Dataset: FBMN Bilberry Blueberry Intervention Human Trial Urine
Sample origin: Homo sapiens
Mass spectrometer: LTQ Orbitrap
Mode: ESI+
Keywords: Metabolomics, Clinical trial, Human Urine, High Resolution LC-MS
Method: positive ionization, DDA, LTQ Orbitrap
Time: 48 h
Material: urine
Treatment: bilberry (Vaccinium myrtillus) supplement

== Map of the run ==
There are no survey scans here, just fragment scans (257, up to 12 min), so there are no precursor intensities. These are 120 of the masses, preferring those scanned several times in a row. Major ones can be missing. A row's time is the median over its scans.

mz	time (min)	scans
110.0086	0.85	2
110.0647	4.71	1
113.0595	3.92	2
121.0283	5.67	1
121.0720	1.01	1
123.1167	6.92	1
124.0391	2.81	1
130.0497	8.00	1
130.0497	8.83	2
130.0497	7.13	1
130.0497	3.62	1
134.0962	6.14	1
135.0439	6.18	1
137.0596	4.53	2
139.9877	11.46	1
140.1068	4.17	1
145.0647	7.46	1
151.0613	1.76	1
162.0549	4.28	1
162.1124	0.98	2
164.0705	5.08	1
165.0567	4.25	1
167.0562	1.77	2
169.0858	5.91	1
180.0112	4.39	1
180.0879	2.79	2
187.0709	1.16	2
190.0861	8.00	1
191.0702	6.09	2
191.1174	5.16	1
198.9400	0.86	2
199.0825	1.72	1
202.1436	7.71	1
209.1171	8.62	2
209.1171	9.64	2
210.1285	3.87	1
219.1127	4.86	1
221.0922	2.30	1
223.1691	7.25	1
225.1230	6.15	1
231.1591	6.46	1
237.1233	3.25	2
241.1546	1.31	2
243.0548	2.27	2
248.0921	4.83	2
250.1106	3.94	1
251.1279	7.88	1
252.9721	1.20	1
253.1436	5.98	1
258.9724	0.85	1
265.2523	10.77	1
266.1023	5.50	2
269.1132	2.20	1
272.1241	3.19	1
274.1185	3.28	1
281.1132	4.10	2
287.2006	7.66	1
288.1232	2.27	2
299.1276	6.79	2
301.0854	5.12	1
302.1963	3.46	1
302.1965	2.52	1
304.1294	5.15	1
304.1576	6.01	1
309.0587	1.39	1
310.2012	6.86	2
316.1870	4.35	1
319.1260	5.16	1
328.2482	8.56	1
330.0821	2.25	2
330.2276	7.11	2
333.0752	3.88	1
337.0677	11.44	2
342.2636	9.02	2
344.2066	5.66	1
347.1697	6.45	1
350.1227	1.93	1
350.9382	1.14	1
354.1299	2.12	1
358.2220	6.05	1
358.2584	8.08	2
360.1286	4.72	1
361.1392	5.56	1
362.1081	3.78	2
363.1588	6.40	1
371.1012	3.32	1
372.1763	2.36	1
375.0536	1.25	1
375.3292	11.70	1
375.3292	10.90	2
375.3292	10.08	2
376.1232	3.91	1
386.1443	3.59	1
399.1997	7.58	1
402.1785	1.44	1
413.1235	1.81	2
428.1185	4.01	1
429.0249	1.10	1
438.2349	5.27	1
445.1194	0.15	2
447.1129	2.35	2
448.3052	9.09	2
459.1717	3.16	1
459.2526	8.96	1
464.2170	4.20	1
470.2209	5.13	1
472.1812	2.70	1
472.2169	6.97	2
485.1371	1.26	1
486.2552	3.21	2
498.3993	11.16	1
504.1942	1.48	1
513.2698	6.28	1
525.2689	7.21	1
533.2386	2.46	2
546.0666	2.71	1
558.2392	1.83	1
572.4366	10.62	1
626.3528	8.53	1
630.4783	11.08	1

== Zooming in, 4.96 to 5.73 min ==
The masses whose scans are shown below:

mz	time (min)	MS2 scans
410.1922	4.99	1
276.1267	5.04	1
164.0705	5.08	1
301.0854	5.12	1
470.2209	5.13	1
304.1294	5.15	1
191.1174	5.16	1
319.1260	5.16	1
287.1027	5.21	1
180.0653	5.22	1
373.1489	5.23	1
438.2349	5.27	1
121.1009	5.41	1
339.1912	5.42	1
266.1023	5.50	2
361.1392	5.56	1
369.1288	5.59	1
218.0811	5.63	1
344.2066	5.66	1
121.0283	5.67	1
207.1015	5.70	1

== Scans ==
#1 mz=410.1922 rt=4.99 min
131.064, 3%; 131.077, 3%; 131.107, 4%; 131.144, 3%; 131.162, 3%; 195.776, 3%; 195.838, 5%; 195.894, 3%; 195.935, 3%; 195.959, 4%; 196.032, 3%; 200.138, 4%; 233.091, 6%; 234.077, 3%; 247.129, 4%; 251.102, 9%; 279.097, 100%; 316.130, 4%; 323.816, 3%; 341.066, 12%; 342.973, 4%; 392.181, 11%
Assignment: Likely formula C19H27N3O7 ([M+H]+, ion C19H28N3O7+). Estimated probability 0.79.
Chance of each structure for C19H27N3O7 [M+H]+: Tyr-Asp-Leu, CC(C)CC(NC(=O)C(CC(=O)O)NC(=O)C(N)Cc1ccc(O)cc1)C(=O)O: 20%; Tyr-Asp-Ile, CCC(C)C(NC(=O)C(CC(=O)O)NC(=O)C(N)Cc1ccc(O)cc1)C(=O)O: 12%; Asp-Tyr-Leu, CC(C)CC(NC(=O)C(Cc1ccc(O)cc1)NC(=O)C(N)CC(=O)O)C(=O)O: 7%; Asp-Tyr-Ile, CCC(C)C(NC(=O)C(Cc1ccc(O)cc1)NC(=O)C(N)CC(=O)O)C(=O)O: 4%; none of these: 57%
Peak assignments: 200.138: C9H18N3O2+; 233.091: C12H13N2O3+; 251.102: C12H15N2O4+; 279.097: C13H15N2O5+; 392.181: C19H26N3O6+ (loss of H2O)

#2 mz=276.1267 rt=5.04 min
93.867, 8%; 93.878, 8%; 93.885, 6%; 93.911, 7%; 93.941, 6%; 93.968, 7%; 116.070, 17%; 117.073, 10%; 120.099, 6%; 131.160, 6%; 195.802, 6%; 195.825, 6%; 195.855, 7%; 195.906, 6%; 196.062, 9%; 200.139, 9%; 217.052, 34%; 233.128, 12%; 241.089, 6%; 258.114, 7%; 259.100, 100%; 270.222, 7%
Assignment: Best ion formula, uncertain: C12H22NO4S+. This scan alone may not settle the call. Estimated probability 0.56.
Peak assignments: 116.070: C5H10NO2+; 117.073: C6H13S+; 217.052: C9H13O4S+ (loss of C3H9N); 241.089: C12H17O3S+ (loss of H2O + NH3); 259.100: C12H19O4S+ (loss of NH3)

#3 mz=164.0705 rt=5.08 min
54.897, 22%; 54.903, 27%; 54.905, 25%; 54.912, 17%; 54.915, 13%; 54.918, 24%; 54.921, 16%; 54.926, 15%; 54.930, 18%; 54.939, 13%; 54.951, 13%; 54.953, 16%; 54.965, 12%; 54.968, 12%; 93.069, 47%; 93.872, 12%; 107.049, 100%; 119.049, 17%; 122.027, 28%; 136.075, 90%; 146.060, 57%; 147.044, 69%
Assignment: Likely formula C9H9NO2 ([M+H]+, ion C9H10NO2+). Estimated probability 0.77.
Peak assignments: 93.069: C7H9+ (loss of C2HNO2); 107.049: C7H7O+ (loss of C2H3NO); 119.049: C8H7O+ (loss of CH3NO); 136.075: C8H10NO+ (loss of CO); 146.060: C9H8NO+ (loss of H2O); 147.044: C9H7O2+ (loss of NH3)

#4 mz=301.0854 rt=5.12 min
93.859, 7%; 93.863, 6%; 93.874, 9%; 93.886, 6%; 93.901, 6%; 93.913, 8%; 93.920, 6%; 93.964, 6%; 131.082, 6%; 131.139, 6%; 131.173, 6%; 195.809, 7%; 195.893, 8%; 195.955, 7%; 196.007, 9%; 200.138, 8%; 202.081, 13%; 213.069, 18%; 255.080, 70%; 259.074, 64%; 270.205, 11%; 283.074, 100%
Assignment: Best ion formula, uncertain: C20H13O3+. Estimated probability 0.83.
Peak assignments: 213.069: C17H9+ (loss of C3H4O3); 255.080: C19H11O+ (loss of CH2O2); 259.074: C18H11O2+ (loss of C2H2O); 283.074: C20H11O2+ (loss of H2O)

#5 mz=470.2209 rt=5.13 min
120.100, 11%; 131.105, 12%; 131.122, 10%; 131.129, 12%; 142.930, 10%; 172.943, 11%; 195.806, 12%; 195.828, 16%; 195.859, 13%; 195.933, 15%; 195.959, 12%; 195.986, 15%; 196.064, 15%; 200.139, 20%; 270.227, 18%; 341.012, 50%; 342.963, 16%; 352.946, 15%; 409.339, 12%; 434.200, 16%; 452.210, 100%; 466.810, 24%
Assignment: Neutral losses: H2O to 452.210, 2 H2O to 434.200.

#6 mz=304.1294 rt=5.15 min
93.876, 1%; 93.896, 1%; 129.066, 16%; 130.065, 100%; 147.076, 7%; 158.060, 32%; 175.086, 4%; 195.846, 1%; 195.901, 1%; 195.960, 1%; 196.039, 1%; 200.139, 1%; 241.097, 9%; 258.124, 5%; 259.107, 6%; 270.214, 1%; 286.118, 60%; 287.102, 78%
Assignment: Likely formula C15H17N3O4 ([M+H]+, ion C15H18N3O4+). Estimated probability 0.99. Class: Carboxylic acids and derivatives.
Chance of each structure for C15H17N3O4 [M+H]+: indol-3-ylacetylglutamine, NC(=O)CCC(NC(=O)Cc1c[nH]c2ccccc12)C(=O)O: 38%; NC(=O)CCC(NC(=O)Cc1cc2ccccc2[nH]1)C(=O)O: 4%; none of these: 58%
Peak assignments: 129.066: C5H9N2O2+; 130.065: C9H8N+; 147.076: C5H11N2O3+; 158.060: C10H8NO+; 241.097: C14H13N2O2+ (loss of CH5NO2); 259.107: C14H15N2O3+ (loss of CH3NO); 286.118: C15H16N3O3+ (loss of H2O); 287.102: C15H15N2O4+ (loss of NH3)

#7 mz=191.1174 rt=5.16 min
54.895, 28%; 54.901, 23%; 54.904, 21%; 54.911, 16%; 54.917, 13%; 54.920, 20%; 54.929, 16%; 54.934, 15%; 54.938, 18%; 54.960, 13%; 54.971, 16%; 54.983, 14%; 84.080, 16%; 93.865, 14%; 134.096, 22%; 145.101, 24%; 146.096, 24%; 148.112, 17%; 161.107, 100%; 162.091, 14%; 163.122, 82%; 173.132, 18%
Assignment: Best ion formula, uncertain: C11H15N2O+. Some main peaks are unassigned, so the spectrum may be mixed.

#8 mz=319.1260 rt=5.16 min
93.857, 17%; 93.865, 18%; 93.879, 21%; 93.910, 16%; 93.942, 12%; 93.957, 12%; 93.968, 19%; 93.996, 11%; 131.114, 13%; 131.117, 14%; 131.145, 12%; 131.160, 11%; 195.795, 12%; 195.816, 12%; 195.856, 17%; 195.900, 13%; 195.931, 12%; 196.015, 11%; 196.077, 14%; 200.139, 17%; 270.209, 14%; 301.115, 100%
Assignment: Neutral losses: H2O to 301.115.

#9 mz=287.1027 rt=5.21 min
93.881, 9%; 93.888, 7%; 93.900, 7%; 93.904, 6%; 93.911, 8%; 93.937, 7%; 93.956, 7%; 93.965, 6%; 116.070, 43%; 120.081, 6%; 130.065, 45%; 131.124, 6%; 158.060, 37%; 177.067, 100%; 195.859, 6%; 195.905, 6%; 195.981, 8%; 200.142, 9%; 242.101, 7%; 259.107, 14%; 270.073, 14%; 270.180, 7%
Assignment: Elutes with scan 6, and the two masses fit one molecule, C15H17N3O4, as [M+H]+ there and [M+H-NH3]+ here. Without that clue: Neutral losses: CO to 259.107, C5H7NO3 to 158.060.

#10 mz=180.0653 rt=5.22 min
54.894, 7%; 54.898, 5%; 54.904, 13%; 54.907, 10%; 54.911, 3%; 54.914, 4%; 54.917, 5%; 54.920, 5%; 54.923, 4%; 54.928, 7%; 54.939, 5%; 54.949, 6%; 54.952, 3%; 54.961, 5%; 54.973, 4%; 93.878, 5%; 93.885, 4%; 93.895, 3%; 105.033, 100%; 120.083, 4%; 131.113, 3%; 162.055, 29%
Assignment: Likely Hippuric acid, O=C(O)CNC(=O)c1ccccc1 or a close isomer (C9H9NO3, [M+H]+). Estimated probability 0.78. Class: Benzene and substituted derivatives.
Chance of each structure for C9H9NO3 [M+H]+: Hippuric acid, O=C(O)CNC(=O)c1ccccc1: 36%; none of these: 64%
Peak assignments: 105.033: C7H5O+ (loss of C2H5NO2); 162.055: C9H8NO2+ (loss of H2O)

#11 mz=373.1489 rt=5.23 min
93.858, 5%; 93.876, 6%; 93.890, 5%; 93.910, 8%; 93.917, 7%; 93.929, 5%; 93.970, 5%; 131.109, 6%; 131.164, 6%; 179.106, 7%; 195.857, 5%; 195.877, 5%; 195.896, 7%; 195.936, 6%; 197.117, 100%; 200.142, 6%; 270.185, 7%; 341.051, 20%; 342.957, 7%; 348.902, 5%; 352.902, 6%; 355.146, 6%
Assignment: Ion formula C17H25O9+; adduct and structure open. Estimated probability 0.95.
Peak assignments: 179.106: C11H15O2+; 197.117: C11H17O3+

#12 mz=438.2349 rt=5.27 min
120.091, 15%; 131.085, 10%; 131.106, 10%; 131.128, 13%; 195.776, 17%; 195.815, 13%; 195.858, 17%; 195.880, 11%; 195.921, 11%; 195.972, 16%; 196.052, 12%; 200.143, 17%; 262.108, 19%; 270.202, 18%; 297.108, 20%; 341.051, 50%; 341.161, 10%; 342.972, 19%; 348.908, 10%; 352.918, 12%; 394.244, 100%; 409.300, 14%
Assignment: Neutral losses: CO2 to 394.244.

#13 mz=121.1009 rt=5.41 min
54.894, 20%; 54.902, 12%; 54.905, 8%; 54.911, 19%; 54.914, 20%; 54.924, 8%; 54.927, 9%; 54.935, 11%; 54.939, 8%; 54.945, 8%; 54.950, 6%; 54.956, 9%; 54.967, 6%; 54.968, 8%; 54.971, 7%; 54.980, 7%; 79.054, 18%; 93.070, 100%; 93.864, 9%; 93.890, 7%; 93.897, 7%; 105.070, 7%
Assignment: Best ion formula, uncertain: C9H13+. Estimated probability 0.86.
Peak assignments: 79.054: C6H7+ (loss of C3H6); 93.070: C7H9+ (loss of C2H4); 105.070: C8H9+ (loss of CH4)

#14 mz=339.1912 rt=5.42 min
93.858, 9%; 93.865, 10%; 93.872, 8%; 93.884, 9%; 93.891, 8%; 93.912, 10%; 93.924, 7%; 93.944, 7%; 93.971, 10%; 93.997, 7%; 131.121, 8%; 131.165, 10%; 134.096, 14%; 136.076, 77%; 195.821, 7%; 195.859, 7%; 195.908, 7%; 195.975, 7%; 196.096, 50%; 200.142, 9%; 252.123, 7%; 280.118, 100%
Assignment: Likely formula C17H26N2O5 ([M+H]+, ion C17H27N2O5+). Estimated probability 0.75.
Peak assignments: 134.096: C9H12N+; 136.076: C8H10NO+; 196.096: C10H14NO3+; 200.142: C14H18N+; 252.123: C13H18NO4+ (loss of C4H9NO); 280.118: C14H18NO5+ (loss of C3H9N)

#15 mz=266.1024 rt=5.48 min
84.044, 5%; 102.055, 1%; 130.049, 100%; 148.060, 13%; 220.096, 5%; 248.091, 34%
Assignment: Tentatively N-Phenylacetylglutamic acid, O=C(O)CCC(NC(=O)Cc1ccccc1)C(=O)O (C13H15NO5, [M+H]+). Estimated probability 0.51. Class: Carboxylic acids and derivatives.
Chance of each structure for C13H15NO5 [M+H]+: N-Phenylacetylglutamic acid, O=C(O)CCC(NC(=O)Cc1ccccc1)C(=O)O: 51%; none of these: 49%
Peak assignments: 84.044: C4H6NO+; 130.049: C5H8NO3+; 148.060: C5H10NO4+; 220.096: C12H14NO3+ (loss of CH2O2); 248.091: C13H14NO4+ (loss of H2O)

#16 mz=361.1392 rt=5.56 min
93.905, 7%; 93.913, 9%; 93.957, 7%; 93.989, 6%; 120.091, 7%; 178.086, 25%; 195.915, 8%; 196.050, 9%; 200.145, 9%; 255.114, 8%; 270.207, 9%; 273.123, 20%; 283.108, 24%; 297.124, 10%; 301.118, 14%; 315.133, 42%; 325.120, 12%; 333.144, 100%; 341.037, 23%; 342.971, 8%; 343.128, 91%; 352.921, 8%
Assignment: Likely formula C18H20N2O6 ([M+H]+, ion C18H21N2O6+). Estimated probability 0.87.
Peak assignments: 178.086: C10H12NO2+; 273.123: C15H17N2O3+ (loss of C3H4O3); 283.108: C16H15N2O3+ (loss of C2H6O3); 297.124: C17H17N2O3+ (loss of CH2O2 + H2O); 301.118: C16H17N2O4+ (loss of C2H4O2); 315.133: C17H19N2O4+ (loss of CH2O2); 333.144: C17H21N2O5+ (loss of CO); 343.128: C18H19N2O5+ (loss of H2O)

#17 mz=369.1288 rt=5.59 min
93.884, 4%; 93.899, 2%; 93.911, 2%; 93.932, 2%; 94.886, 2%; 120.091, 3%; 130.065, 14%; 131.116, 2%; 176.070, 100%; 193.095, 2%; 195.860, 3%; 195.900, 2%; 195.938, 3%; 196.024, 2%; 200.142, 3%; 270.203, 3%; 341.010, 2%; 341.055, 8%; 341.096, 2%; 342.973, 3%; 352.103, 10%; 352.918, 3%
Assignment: Likely formula C16H17NO8 ([M+NH4]+, ion C16H21N2O8+). Estimated probability 0.84.
Peak assignments: 130.065: C9H8N+; 176.070: C10H10NO2+; 352.103: C16H18NO8+ (loss of NH3)

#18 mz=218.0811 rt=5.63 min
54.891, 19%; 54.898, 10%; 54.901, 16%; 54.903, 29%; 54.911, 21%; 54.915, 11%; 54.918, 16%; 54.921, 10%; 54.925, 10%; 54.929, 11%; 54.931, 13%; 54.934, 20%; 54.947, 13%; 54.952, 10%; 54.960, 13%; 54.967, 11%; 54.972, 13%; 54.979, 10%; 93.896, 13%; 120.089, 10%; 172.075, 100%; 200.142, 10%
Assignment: Best ion formula, uncertain: C12H12NO3+. Some main peaks are unassigned, so the spectrum may be mixed.

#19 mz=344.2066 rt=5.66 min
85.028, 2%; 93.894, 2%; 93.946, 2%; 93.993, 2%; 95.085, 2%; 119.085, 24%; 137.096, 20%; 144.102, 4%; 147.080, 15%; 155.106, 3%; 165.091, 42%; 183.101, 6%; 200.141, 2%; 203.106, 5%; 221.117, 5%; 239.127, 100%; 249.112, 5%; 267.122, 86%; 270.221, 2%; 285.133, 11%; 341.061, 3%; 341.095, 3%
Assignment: Ion formula C17H30NO6+; adduct and structure open. Estimated probability 0.98.
Peak assignments: 119.085: C9H11+; 137.096: C9H13O+; 147.080: C10H11O+; 165.091: C10H13O2+; 183.101: C10H15O3+; 239.127: C13H19O4+; 249.112: C14H17O4+; 267.122: C14H19O5+; 285.133: C14H21O6+ (loss of C3H9N)

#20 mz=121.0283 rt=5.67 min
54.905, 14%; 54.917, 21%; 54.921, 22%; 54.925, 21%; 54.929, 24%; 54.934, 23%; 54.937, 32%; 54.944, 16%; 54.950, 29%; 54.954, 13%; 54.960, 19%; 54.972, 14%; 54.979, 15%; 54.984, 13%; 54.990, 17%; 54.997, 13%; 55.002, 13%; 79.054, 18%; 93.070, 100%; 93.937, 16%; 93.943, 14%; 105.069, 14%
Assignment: Best ion formula, uncertain: C7H5O2+. Some main peaks are unassigned, so the spectrum may be mixed.

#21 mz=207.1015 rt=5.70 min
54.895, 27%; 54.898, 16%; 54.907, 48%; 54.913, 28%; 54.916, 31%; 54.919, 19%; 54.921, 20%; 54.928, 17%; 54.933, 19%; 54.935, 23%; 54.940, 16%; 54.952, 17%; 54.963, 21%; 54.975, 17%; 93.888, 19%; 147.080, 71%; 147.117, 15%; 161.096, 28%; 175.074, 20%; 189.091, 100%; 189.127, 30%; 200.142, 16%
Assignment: Ion formula C12H15O3+; adduct and structure open. Some main peaks are unassigned, so the spectrum may be mixed.

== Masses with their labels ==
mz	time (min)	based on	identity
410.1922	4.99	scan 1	probably C19H27N3O7 [M+H]+
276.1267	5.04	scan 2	tentatively C12H22NO4S+
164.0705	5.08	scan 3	probably C9H9NO2 [M+H]+
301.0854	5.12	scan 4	tentatively C20H13O3+
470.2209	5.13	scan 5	no label
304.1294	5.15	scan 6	probably C15H17N3O4 [M+H]+
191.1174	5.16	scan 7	tentatively C11H15N2O+ (the spectrum may be mixed)
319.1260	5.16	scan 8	no label
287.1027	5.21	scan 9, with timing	probably [M+H-NH3]+ of the molecule that gives 304.1294 (C15H17N3O4)
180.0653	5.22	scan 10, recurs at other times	likely Hippuric acid or an isomer, C9H9NO3 [M+H]+ (perhaps background, or a peak's tail)
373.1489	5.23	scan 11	C17H25O9+
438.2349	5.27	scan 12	no label
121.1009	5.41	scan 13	tentatively C9H13+
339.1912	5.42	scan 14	probably C17H26N2O5 [M+H]+
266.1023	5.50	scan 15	tentatively N-Phenylacetylglutamic acid, C13H15NO5 [M+H]+
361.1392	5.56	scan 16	probably C18H20N2O6 [M+H]+
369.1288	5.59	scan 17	probably C16H17NO8 [M+NH4]+
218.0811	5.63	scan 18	tentatively C12H12NO3+ (the spectrum may be mixed)
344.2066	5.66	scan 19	C17H30NO6+
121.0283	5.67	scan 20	tentatively C7H5O2+ (the spectrum may be mixed)
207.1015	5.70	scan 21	probably C12H15O3+ (the spectrum may be mixed)

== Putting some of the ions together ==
- At 5.15 min, 2 masses probably come from one molecule, C15H17N3O4: 304.1294 [M+H]+ and 287.1027 [M+H-NH3]+.